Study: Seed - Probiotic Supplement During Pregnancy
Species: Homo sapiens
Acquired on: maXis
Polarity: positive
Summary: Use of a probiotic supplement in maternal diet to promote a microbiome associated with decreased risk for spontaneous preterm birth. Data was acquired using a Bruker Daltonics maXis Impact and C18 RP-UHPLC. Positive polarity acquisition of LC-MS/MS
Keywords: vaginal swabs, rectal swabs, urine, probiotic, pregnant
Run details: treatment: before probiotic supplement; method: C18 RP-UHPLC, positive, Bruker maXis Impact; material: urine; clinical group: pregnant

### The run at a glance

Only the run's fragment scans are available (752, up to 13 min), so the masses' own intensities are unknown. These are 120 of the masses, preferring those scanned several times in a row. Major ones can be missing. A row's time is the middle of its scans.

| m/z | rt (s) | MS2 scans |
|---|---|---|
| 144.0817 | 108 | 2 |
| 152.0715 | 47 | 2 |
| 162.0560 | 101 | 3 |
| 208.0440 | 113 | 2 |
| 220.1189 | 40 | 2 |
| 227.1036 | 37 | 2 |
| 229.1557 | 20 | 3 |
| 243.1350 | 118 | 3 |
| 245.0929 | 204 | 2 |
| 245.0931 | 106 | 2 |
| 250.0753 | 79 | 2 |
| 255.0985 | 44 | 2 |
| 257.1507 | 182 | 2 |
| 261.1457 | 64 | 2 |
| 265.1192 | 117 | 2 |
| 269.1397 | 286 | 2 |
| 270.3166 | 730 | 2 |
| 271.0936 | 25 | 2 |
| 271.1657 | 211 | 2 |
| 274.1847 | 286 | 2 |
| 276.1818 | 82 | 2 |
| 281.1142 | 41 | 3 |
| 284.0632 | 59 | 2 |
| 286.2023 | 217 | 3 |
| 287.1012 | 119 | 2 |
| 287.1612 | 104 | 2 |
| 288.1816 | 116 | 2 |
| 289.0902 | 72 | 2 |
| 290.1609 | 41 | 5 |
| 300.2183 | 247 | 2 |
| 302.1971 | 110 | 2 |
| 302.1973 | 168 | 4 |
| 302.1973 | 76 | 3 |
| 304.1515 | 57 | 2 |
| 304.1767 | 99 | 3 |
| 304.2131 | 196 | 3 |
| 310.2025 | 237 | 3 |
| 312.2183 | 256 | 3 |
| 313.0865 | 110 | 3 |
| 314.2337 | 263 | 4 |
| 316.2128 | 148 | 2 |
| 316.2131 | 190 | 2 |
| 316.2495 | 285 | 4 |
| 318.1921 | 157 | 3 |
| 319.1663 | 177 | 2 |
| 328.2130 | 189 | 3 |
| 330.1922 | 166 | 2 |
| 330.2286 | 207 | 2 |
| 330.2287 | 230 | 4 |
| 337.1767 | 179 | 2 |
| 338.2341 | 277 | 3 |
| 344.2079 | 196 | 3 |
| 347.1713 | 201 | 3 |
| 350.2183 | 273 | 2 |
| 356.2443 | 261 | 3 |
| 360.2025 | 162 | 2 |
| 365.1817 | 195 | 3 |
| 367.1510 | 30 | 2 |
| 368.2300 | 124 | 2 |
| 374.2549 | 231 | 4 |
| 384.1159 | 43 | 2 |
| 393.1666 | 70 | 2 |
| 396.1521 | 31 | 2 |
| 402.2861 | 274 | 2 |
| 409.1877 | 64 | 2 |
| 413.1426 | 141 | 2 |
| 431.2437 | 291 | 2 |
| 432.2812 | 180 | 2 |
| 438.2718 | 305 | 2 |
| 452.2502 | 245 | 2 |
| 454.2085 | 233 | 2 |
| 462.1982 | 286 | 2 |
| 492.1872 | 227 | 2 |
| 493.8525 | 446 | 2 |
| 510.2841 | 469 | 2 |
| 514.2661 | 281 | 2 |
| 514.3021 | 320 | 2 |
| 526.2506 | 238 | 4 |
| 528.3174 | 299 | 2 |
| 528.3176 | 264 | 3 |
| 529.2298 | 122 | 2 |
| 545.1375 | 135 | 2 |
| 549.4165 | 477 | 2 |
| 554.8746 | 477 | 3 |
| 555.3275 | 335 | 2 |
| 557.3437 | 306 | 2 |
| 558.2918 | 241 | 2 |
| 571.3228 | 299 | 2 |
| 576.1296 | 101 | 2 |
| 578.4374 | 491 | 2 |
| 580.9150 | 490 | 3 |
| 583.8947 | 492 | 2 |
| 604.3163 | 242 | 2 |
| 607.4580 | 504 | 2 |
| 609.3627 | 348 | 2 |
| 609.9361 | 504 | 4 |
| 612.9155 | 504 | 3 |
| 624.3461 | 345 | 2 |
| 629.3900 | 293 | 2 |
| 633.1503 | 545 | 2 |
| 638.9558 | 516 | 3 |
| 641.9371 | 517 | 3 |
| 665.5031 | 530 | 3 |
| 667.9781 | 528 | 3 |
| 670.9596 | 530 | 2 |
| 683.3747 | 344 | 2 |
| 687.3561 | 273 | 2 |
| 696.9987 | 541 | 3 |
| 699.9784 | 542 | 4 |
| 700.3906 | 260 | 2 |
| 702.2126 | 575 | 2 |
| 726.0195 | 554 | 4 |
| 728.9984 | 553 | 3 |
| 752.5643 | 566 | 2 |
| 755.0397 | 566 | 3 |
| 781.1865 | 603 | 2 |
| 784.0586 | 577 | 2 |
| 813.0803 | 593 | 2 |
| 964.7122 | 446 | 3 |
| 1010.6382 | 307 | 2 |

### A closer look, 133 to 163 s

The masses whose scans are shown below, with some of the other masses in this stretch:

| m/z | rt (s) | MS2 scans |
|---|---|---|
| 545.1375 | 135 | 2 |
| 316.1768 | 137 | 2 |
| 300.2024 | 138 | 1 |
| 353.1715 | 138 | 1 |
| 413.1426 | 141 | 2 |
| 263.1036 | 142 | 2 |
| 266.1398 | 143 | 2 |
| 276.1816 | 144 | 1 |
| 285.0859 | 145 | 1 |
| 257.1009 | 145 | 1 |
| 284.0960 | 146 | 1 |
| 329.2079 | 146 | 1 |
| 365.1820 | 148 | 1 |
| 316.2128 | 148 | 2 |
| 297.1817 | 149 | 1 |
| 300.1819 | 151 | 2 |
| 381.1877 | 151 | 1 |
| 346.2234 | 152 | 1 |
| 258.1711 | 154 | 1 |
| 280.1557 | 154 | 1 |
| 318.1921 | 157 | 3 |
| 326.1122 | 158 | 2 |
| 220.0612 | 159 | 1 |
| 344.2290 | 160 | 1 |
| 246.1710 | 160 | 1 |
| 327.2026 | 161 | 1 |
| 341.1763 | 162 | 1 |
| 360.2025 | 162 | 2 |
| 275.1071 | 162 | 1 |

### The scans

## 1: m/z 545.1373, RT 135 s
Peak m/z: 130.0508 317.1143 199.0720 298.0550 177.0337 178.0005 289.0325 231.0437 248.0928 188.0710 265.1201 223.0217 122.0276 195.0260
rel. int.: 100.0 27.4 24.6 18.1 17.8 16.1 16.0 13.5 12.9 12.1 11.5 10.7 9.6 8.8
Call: Ion C21H29N4O9S2+, likely [M+H]+ of C21H28N4O9S2; structure open. (p = 0.98).
Possible structures for C21H28N4O9S2 [M+H]+ (probability): NC(CSSCC(NC(=O)CCC(NC(=O)Cc1ccccc1)C(=O)O)C(=O)NCC(=O)O)C(=O)O (in silico): 0.20; none of these: 0.80
Peak formulas, by exact mass: 122.0276: C3H8NO2S+; 130.0508: C5H8NO3+; 178.0005: C5H8NO2S2+; 188.0710: C11H10NO2+; 199.0720: C8H11N2O4+; 248.0928: C13H14NO4+; 265.1201: C13H17N2O4+

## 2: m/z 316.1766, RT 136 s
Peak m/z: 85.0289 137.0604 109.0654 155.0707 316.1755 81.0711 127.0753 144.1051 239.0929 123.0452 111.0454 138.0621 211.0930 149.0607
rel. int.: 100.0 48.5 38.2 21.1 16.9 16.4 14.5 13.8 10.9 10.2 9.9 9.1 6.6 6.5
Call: The ion is C15H26NO6+. (p = 1.00).
Peak formulas, by exact mass: 81.0711: C6H9+; 85.0289: C4H5O2+; 109.0654: C7H9O+; 111.0454: C6H7O2+; 123.0452: C7H7O2+; 127.0753: C7H11O2+; 137.0604: C8H9O2+; 149.0607: C9H9O2+; 155.0707: C8H11O3+; 239.0929: C12H15O5+; 316.1755: C15H26NO6+ (precursor)

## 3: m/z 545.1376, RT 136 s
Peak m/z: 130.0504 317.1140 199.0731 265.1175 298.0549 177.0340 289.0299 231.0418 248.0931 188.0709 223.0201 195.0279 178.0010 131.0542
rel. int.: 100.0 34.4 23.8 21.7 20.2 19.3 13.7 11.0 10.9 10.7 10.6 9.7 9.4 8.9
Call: Ion C21H29N4O9S2+, likely [M+H]+ of C21H28N4O9S2; structure open. (p = 0.97).
Possible structures for C21H28N4O9S2 [M+H]+ (probability): NC(CSSCC(NC(=O)CCC(NC(=O)Cc1ccccc1)C(=O)O)C(=O)NCC(=O)O)C(=O)O (in silico): 0.20; none of these: 0.80
Peak formulas, by exact mass: 130.0504: C5H8NO3+; 178.0010: C5H8NO2S2+; 188.0709: C11H10NO2+; 199.0731: C8H11N2O4+; 248.0931: C13H14NO4+; 265.1175: C9H21N4OS2+

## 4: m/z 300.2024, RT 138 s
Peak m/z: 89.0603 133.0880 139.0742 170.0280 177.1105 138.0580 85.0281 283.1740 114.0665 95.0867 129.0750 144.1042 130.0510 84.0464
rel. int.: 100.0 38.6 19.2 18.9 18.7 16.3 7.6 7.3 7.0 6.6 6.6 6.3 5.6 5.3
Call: The ion is C12H30NO7+. A better scan would help confirm this.

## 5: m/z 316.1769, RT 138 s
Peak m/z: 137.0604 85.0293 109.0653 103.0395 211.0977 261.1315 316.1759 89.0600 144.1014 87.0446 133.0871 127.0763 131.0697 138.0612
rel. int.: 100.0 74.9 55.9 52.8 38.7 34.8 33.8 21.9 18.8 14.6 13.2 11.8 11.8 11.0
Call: Level 3: CAR 8:2;O2 | C15H25NO6 | [M+H]+. The places of the oxygens and of any double bond are not determined.
Peak formulas, by exact mass: 85.0293: C4H5O2+; 87.0446: C4H7O2+; 89.0600: C4H9O2+; 103.0395: C4H7O3+; 109.0653: C7H9O+; 127.0763: C7H11O2+; 133.0871: C6H13O3+; 137.0604: C8H9O2+; 211.0977: C11H15O4+; 316.1759: C15H26NO6+ (precursor)

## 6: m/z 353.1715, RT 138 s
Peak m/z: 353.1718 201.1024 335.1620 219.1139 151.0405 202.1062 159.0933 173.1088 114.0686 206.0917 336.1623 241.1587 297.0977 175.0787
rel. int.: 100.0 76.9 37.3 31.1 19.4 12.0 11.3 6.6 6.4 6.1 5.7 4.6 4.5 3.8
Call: Ion C17H25N2O6+, likely [M+H]+ of C17H24N2O6; structure open. (p = 0.89).
Peak formulas, by exact mass: 151.0405: C8H7O3+; 159.0933: C10H11N2+; 173.1088: C11H13N2+; 201.1024: C12H13N2O+; 219.1139: C12H15N2O2+; 335.1620: C17H23N2O5+ (H2O lost); 353.1718: C17H25N2O6+ (precursor)

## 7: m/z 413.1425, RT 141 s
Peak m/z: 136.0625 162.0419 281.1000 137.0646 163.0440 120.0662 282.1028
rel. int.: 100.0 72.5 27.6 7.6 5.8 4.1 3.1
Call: C15H20N6O8, seen as [M+H]+. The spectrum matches N6-Threonylcarbamoyladenosine, CC(O)C(NC(=O)Nc1ncnc2c1ncn2C1OC(CO)C(O)C1O)C(=O)O (MSI level 2).
Peak formulas, by exact mass: 120.0662: C4H10NO3+; 136.0625: C5H6N5+ protonated adenine; 162.0419: C6H4N5O+

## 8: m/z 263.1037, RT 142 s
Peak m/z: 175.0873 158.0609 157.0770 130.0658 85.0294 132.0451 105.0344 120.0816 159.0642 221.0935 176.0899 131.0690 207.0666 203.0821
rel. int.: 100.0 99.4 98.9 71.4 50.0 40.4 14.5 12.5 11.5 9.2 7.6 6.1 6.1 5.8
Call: Ion C13H15N2O4+, likely [M+H]+ of C13H14N2O4; structure open. (p = 0.99).
Peak formulas, by exact mass: 85.0294: C4H5O2+; 105.0344: C7H5O+; 120.0816: C8H10N+; 130.0658: C9H8N+; 132.0451: C8H6NO+; 157.0770: C10H9N2+; 158.0609: C10H8NO+; 175.0873: C10H11N2O+ (C3H4O3 lost); 203.0821: C11H11N2O2+ (C2H4O2 lost); 207.0666: C11H11O4+ (C2H4N2 lost); 221.0935: C11H13N2O3+ (C2H2O lost)

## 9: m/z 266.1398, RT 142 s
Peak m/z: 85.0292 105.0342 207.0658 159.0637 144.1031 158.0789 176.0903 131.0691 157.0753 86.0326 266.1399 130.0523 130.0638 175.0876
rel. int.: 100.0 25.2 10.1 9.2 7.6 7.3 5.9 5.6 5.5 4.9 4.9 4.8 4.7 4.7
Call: The ion is C14H20NO4+. (p = 1.00).
Peak formulas, by exact mass: 85.0292: C4H5O2+; 105.0342: C7H5O+; 144.1031: C7H14NO2+; 207.0658: C11H11O4+ (C3H9N lost); 266.1399: C14H20NO4+ (precursor)

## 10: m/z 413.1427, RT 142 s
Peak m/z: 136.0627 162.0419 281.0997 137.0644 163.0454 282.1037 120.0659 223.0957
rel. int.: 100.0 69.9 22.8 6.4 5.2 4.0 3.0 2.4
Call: N6-Threonylcarbamoyladenosine, C15H20N6O8, [M+H]+, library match (level 2). SMILES CC(O)C(NC(=O)Nc1ncnc2c1ncn2C1OC(CO)C(O)C1O)C(=O)O Stereochemistry is not determined.
Peak formulas, by exact mass: 120.0659: C4H10NO3+; 136.0627: C5H6N5+ protonated adenine; 162.0419: C6H4N5O+

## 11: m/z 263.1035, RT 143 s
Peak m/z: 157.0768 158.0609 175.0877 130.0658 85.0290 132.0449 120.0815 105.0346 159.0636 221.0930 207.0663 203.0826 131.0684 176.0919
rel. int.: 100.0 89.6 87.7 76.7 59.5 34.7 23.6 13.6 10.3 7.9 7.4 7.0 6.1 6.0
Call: Ion C13H15N2O4+, likely [M+H]+ of C13H14N2O4; structure open. (p = 0.99).
Peak formulas, by exact mass: 85.0290: C4H5O2+; 105.0346: C7H5O+; 120.0815: C8H10N+; 130.0658: C9H8N+; 132.0449: C8H6NO+; 157.0768: C10H9N2+; 158.0609: C10H8NO+; 175.0877: C10H11N2O+ (C3H4O3 lost); 203.0826: C11H11N2O2+ (C2H4O2 lost); 207.0663: C11H11O4+ (C2H4N2 lost); 221.0930: C11H13N2O3+ (C2H2O lost)

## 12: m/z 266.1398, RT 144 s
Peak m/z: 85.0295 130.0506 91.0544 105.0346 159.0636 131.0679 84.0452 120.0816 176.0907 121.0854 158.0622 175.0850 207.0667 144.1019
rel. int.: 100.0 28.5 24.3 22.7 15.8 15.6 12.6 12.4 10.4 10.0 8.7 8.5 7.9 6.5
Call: The ion is C14H20NO4+. (p = 1.00). Likely class: Benzene and substituted derivatives.
Peak formulas, by exact mass: 84.0452: C4H6NO+; 85.0295: C4H5O2+; 91.0544: C7H7+; 105.0346: C7H5O+; 120.0816: C8H10N+; 130.0506: C5H8NO3+; 144.1019: C7H14NO2+; 207.0667: C11H11O4+ (C3H9N lost)

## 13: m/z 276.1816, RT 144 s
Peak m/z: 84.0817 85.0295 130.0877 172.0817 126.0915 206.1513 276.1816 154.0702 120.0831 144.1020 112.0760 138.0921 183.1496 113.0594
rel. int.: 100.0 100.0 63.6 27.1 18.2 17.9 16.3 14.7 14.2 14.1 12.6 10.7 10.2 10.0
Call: Fragments are those of a acylcarnitine. Mass fits CAR 6:0;O, C13H25NO5, as [M+H]+.
Peak formulas, by exact mass: 84.0817: C5H10N+; 85.0295: C4H5O2+; 112.0760: C6H10NO+; 113.0594: C6H9O2+; 126.0915: C7H12NO+; 130.0877: C6H12NO2+; 138.0921: C8H12NO+; 144.1020: C7H14NO2+; 276.1816: C13H26NO5+ (precursor)

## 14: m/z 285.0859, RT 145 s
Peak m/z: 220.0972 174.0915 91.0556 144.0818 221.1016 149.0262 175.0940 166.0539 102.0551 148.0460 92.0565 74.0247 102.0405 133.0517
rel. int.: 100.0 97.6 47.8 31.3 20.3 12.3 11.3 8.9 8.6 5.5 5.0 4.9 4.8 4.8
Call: Elutes with scan 8, and the two masses fit one molecule, C13H14N2O4, as [M+H]+ there and [M+Na]+ here. That would make the ion C13H14N2NaO4+.
Peak formulas, by exact mass: 74.0247: C2H4NO2+; 91.0556: C7H7+; 102.0551: C4H8NO2+; 144.0818: C10H10N+; 174.0915: C11H12NO+; 220.0972: C12H14NO3+ (CNNaO lost)

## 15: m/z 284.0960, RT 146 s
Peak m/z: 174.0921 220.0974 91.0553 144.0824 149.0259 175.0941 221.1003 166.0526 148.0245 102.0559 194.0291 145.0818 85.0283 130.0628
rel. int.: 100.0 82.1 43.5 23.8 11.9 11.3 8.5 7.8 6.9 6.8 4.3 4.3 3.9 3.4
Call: Ion C13H18NO4S+, likely [M+H]+ of C13H17NO4S; structure open. (p = 0.99).
Possible structures for C13H17NO4S [M+H]+ (probability): 4-methylsulfinyl-2-[(2-phenylacetyl)amino]butanoic acid, CS(=O)CCC(NC(=O)Cc1ccccc1)C(=O)O (in silico): 0.21; none of these: 0.79
Peak formulas, by exact mass: 91.0553: C7H7+; 102.0559: C4H8NO2+; 144.0824: C10H10N+; 174.0921: C11H12NO+; 194.0291: C9H8NO2S+ (C4H10O2 lost); 220.0974: C12H14NO3+ (CH4OS lost)

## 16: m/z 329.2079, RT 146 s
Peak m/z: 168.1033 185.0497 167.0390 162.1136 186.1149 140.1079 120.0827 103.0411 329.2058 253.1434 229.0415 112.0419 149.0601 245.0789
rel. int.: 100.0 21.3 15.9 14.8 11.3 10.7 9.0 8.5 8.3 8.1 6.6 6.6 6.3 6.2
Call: Ion C16H29N2O5+, likely [M+H]+ of C16H28N2O5; structure open. A better scan would help confirm this. (p = 0.76).
Possible structures for C16H28N2O5 [M+H]+ (probability): C[N+](C)(C)CC(CC(=O)[O-])OC(=O)CCC(=O)N1CCCCC1 (in silico): 0.13; none of these: 0.87
Peak formulas, by exact mass: 140.1079: C8H14NO+; 149.0601: C9H9O2+; 162.1136: C7H16NO3+; 168.1033: C9H14NO2+; 329.2058: C16H29N2O5+ (precursor)

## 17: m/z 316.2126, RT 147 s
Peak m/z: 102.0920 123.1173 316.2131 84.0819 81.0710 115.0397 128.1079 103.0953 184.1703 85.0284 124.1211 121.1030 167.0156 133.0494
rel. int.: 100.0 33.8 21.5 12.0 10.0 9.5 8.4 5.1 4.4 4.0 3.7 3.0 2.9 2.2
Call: Ion C16H30NO5+, likely [M+H]+ of C16H29NO5; structure open. (p = 0.91).
Possible structures for C16H29NO5 [M+H]+ (probability): COC(=O)CCC(=O)OCCN1C(C)(C)CC(O)CC1(C)C: 0.11; CC1(C)CC(OC(=O)CCCC(=O)O)CC(C)(C)N1CCO (in silico): 0.03; COC(=O)CCC(=O)OC1CC(C)(C)N(CCO)C(C)(C)C1 (in silico): 0.03; none of these: 0.83
Peak formulas, by exact mass: 81.0710: C6H9+; 84.0819: C5H10N+; 102.0920: C5H12NO+; 115.0397: C5H7O3+; 123.1173: C9H15+; 128.1079: C7H14NO+; 184.1703: C11H22NO+; 316.2131: C16H30NO5+ (precursor)

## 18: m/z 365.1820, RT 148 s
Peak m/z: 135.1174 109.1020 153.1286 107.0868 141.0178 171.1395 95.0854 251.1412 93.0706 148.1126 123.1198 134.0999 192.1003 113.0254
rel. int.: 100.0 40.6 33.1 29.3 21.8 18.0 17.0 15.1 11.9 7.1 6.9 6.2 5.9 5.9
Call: Ion C16H29O9+, likely [M+H]+ of C16H28O9; structure open. (p = 0.83).
Peak formulas, by exact mass: 93.0706: C7H9+; 95.0854: C7H11+; 107.0868: C8H11+; 109.1020: C8H13+; 135.1174: C10H15+; 153.1286: C10H17O+; 171.1395: C10H19O2+

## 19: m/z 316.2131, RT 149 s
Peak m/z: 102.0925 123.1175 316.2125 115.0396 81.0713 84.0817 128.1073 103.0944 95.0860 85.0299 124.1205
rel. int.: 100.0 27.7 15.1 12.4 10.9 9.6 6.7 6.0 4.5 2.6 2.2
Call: Ion C16H30NO5+, likely [M+H]+ of C16H29NO5; structure open. (p = 0.91).
Possible structures for C16H29NO5 [M+H]+ (probability): COC(=O)CCC(=O)OCCN1C(C)(C)CC(O)CC1(C)C: 0.11; CC1(C)CC(OC(=O)CCCC(=O)O)CC(C)(C)N1CCO (in silico): 0.03; COC(=O)CCC(=O)OC1CC(C)(C)N(CCO)C(C)(C)C1 (in silico): 0.03; none of these: 0.83
Peak formulas, by exact mass: 81.0713: C6H9+; 84.0817: C5H10N+; 95.0860: C7H11+; 102.0925: C5H12NO+; 115.0396: C5H7O3+; 123.1175: C9H15+; 128.1073: C7H14NO+; 316.2125: C16H30NO5+ (precursor)

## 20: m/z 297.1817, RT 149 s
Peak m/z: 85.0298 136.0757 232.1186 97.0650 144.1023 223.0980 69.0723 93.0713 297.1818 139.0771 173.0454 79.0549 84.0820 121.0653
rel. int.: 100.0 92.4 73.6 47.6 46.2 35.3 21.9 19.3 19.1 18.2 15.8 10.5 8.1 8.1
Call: Low-mass fragments fit 139.0771 C8H11O2+, 93.0713 C7H9+, 85.0298 C4H5O2+, 84.0820 C5H10N+, 79.0549 C6H7+.

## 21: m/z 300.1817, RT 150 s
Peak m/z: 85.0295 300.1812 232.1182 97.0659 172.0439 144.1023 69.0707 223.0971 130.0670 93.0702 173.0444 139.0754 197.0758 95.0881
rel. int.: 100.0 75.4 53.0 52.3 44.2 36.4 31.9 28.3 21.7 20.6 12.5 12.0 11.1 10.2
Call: Level 3: CAR 8:2;O | C15H25NO5 | [M+H]+. The places of the oxygens and of any double bond are not determined.
Peak formulas, by exact mass: 69.0707: C5H9+; 85.0295: C4H5O2+; 93.0702: C7H9+; 97.0659: C6H9O+; 139.0754: C8H11O2+; 144.1023: C7H14NO2+; 223.0971: C12H15O4+; 232.1182: C10H18NO5+ (C5H8 lost); 300.1812: C15H26NO5+ (precursor)

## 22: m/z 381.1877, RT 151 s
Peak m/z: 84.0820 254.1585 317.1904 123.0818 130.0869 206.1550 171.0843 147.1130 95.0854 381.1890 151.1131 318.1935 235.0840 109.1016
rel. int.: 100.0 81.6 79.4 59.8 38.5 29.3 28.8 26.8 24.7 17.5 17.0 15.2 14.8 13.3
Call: Low-mass fragments fit 151.1131 C10H15O+, 147.1130 C6H15N2O2+, 123.0818 C8H11O+, 109.1016 C8H13+, 95.0854 C7H11+, 84.0820 C5H10N+.

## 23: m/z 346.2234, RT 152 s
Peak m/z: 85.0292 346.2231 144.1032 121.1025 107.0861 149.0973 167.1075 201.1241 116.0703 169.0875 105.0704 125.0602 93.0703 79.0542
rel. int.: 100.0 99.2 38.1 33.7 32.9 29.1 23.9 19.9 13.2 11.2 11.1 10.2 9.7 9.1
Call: Lipid: CAR 10:1;O2 (C17H31NO6, [M+H]+). Only the carbons, unsaturation and extra oxygens of the chain are known.
Peak formulas, by exact mass: 79.0542: C6H7+; 85.0292: C4H5O2+; 93.0703: C7H9+; 105.0704: C8H9+; 107.0861: C8H11+; 116.0703: C5H10NO2+; 121.1025: C9H13+; 125.0602: C7H9O2+; 144.1032: C7H14NO2+; 149.0973: C10H13O+; 167.1075: C10H15O2+; 169.0875: C9H13O3+; 346.2231: C17H32NO6+ (precursor)

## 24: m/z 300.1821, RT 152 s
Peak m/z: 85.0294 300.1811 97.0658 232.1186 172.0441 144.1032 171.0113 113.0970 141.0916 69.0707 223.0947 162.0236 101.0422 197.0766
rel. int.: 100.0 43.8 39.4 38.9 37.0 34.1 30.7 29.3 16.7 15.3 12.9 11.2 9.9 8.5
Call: [M+H]+ of CAR 8:2;O, C15H25NO5 (rule-based lipid annotation).
Peak formulas, by exact mass: 69.0707: C5H9+; 85.0294: C4H5O2+; 97.0658: C6H9O+; 113.0970: C7H13O+; 141.0916: C8H13O2+; 144.1032: C7H14NO2+; 232.1186: C10H18NO5+ (C5H8 lost); 300.1811: C15H26NO5+ (precursor)

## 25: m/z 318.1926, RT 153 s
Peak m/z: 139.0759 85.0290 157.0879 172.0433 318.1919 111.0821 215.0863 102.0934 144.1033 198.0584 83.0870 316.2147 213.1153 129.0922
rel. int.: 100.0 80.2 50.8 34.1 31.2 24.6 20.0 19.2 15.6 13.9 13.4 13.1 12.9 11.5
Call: [M+H]+ of CAR 8:1;O2, C15H27NO6 (rule-based lipid annotation).
Peak formulas, by exact mass: 83.0870: C6H11+; 85.0290: C4H5O2+; 111.0821: C7H11O+; 129.0922: C7H13O2+; 139.0759: C8H11O2+; 144.1033: C7H14NO2+; 213.1153: C14H15NO+•; 318.1919: C15H28NO6+ (precursor)

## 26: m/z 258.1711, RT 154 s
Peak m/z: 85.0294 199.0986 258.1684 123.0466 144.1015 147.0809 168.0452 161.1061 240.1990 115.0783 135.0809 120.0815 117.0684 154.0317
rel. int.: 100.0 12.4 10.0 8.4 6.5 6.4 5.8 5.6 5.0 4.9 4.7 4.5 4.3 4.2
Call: [M+H]+ of CAR 6:1, C13H23NO4 (rule-based lipid annotation). Double-bond position and branching are not determined.
Peak formulas, by exact mass: 85.0294: C4H5O2+; 120.0815: C8H10N+; 135.0809: C9H11O+; 147.0809: C10H11O+; 199.0986: C10H15O4+ (C3H9N lost)

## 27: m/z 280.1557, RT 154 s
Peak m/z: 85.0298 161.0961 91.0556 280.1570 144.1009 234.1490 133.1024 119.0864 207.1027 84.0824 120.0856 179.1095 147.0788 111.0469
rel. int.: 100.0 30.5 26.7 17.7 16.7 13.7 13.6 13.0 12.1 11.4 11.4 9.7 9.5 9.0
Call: The ion is C15H22NO4+. (p = 0.99).
Peak formulas, by exact mass: 85.0298: C4H5O2+; 91.0556: C7H7+; 119.0864: C9H11+; 133.1024: C10H13+; 161.0961: C11H13O+; 207.1027: C12H15O3+ (C3H7NO lost); 234.1490: C14H20NO2+ (CH2O2 lost); 280.1570: C15H22NO4+ (precursor)

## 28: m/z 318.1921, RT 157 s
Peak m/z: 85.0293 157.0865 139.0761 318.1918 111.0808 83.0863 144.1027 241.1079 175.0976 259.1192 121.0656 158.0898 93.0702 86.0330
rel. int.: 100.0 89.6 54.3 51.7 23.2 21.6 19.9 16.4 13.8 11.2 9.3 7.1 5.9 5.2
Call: [M+H]+ of CAR 8:1;O2, C15H27NO6 (rule-based lipid annotation). Only the carbons, unsaturation and extra oxygens of the chain are known.
Peak formulas, by exact mass: 83.0863: C6H11+; 85.0293: C4H5O2+; 93.0702: C7H9+; 111.0808: C7H11O+; 121.0656: C8H9O+; 139.0761: C8H11O2+; 144.1027: C7H14NO2+; 157.0865: C8H13O3+; 175.0976: C8H15O4+; 241.1079: C12H17O5+; 259.1192: C12H19O6+ (C3H9N lost); 318.1918: C15H28NO6+ (precursor)

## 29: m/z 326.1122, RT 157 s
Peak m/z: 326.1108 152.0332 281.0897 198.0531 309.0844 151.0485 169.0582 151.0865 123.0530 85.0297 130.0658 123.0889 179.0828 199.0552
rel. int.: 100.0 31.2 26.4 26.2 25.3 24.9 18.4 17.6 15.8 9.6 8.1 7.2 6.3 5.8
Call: Low-mass fragments fit 130.0658 C9H8N+, 85.0297 C4H5O2+.

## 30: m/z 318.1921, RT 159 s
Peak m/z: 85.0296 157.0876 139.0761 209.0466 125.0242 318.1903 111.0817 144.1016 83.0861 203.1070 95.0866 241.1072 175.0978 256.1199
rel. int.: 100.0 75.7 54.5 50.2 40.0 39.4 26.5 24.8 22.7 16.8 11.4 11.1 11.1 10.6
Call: acylcarnitine; CAR 8:1;O2; C15H27NO6; [M+H]+. The places of the oxygens and of any double bond are not determined.
Peak formulas, by exact mass: 83.0861: C6H11+; 85.0296: C4H5O2+; 95.0866: C7H11+; 111.0817: C7H11O+; 125.0242: C6H5O3+; 139.0761: C8H11O2+; 157.0876: C8H13O3+; 175.0978: C8H15O4+; 203.1070: C13H15O2+; 241.1072: C12H17O5+; 256.1199: C12H18NO5+; 318.1903: C15H28NO6+ (precursor)

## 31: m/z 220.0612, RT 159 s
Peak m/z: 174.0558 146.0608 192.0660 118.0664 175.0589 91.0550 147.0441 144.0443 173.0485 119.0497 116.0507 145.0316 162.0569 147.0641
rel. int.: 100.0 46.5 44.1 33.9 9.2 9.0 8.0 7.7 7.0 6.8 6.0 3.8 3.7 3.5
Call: Ion C11H10NO4+, likely [M+H]+ of C11H9NO4; structure open. (p = 1.00).
Possible structures for C11H9NO4 [M+H]+ (probability): 4-hydroxy-8-methoxyquinoline-2-carboxylic acid, COc1cccc2c(O)cc(C(=O)O)nc12: 0.40; 2-(8-hydroxy-4-oxo-1H-quinolin-2-yl)acetic acid, O=C(O)Cc1cc(=O)c2cccc(O)c2[nH]1: 0.04; none of these: 0.56
Peak formulas, by exact mass: 91.0550: C7H7+; 116.0507: C8H6N+; 118.0664: C8H8N+; 119.0497: C8H7O+; 144.0443: C9H6NO+ (C2H4O3 lost); 146.0608: C9H8NO+ (C2H2O3 lost); 147.0441: C9H7O2+ (C2H3NO2 lost); 174.0558: C10H8NO2+ (CH2O2 lost); 192.0660: C10H10NO3+ (CO lost)

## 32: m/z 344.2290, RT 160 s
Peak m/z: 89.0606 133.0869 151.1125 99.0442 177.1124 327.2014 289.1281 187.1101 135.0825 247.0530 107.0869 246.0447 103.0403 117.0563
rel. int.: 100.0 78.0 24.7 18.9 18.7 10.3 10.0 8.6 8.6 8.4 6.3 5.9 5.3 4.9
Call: C14H30O8, seen as [M+NH4]+; assigned to heptaethylene glycol, OCCOCCOCCOCCOCCOCCOCCO. (p = 1.00).
Possible structures for C14H30O8 [M+NH4]+ (probability): heptaethylene glycol, OCCOCCOCCOCCOCCOCCOCCO: 1.00; none of these: 0.00
Peak formulas, by exact mass: 89.0606: C4H9O2+; 99.0442: C5H7O2+; 103.0403: C4H7O3+; 107.0869: C8H11+; 117.0563: C5H9O3+; 133.0869: C6H13O3+; 151.1125: C10H15O+; 177.1124: C8H17O4+

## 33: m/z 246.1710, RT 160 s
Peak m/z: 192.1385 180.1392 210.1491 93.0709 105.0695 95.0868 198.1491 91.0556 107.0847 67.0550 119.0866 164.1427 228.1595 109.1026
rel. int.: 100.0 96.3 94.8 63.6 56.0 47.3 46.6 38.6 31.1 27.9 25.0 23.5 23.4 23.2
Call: The ion is C12H24NO4+. A better scan would help confirm this. (p = 0.94).
Peak formulas, by exact mass: 67.0550: C5H7+; 91.0556: C7H7+; 93.0709: C7H9+; 95.0868: C7H11+; 109.1026: C8H13+; 119.0866: C9H11+; 180.1392: C11H18NO+; 192.1385: C12H18NO+ (3 H2O lost); 198.1491: C11H20NO2+ (CH4O2 lost); 210.1491: C12H20NO2+ (2 H2O lost)

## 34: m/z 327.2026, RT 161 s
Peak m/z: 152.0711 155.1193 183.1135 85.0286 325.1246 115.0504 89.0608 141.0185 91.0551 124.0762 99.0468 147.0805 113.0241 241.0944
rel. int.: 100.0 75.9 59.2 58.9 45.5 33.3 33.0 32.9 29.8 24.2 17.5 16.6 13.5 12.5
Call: Appears at about the same time as scan 32, and the two masses fit one molecule, C14H30O8, as [M+NH4]+ there and [M+H]+ here. That would make the ion C14H31O8+.

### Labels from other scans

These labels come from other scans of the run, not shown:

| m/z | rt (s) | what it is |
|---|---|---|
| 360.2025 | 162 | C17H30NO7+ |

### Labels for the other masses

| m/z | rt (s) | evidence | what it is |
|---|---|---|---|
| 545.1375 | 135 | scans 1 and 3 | probably C21H28N4O9S2 [M+H]+ |
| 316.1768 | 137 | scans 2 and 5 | CAR 8:2;O2, C15H25NO6 [M+H]+ |
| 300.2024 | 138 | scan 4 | probably C12H30NO7+ |
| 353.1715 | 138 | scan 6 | probably C17H24N2O6 [M+H]+ |
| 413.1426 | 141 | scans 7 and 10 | putatively N6-Threonylcarbamoyladenosine, C15H20N6O8 [M+H]+ |
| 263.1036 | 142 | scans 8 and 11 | probably C13H14N2O4 [M+H]+ |
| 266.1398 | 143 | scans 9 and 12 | C14H20NO4+ |
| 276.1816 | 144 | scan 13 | CAR 6:0;O, C13H25NO5 [M+H]+ |
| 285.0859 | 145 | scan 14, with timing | probably [M+Na]+ of the molecule that gives 263.1036 (C13H14N2O4) |
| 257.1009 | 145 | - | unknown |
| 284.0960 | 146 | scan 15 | probably C13H17NO4S [M+H]+ |
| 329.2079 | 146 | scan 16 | probably C16H28N2O5 [M+H]+ |
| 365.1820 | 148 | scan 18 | probably C16H28O9 [M+H]+ |
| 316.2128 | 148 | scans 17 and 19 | probably C16H29NO5 [M+H]+ |
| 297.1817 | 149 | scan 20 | unknown |
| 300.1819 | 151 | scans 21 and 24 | CAR 8:2;O, C15H25NO5 [M+H]+ |
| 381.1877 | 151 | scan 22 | unknown |
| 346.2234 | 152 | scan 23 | CAR 10:1;O2, C17H31NO6 [M+H]+ |
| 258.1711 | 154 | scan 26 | CAR 6:1, C13H23NO4 [M+H]+ |
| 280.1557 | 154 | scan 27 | C15H22NO4+ |
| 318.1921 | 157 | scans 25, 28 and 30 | CAR 8:1;O2, C15H27NO6 [M+H]+ |
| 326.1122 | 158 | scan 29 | unknown |
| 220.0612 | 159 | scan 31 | probably C11H9NO4 [M+H]+ |
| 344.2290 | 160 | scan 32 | heptaethylene glycol, C14H30O8 [M+NH4]+, usually a lab contaminant |
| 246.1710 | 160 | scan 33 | probably C12H24NO4+ |
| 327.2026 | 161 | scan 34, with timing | probably [M+H]+ of the molecule that gives 344.2290 (heptaethylene glycol), usually a lab contaminant |
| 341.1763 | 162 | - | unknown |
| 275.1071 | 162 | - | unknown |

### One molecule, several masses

- At 142 s, 2 masses probably come from one molecule, C13H14N2O4: 263.1036 [M+H]+ and 285.0859 [M+Na]+.
- At 160 s, 2 masses probably come from one molecule, heptaethylene glycol (C14H30O8), usually a lab contaminant: 344.2290 [M+NH4]+ and 327.2026 [M+H]+.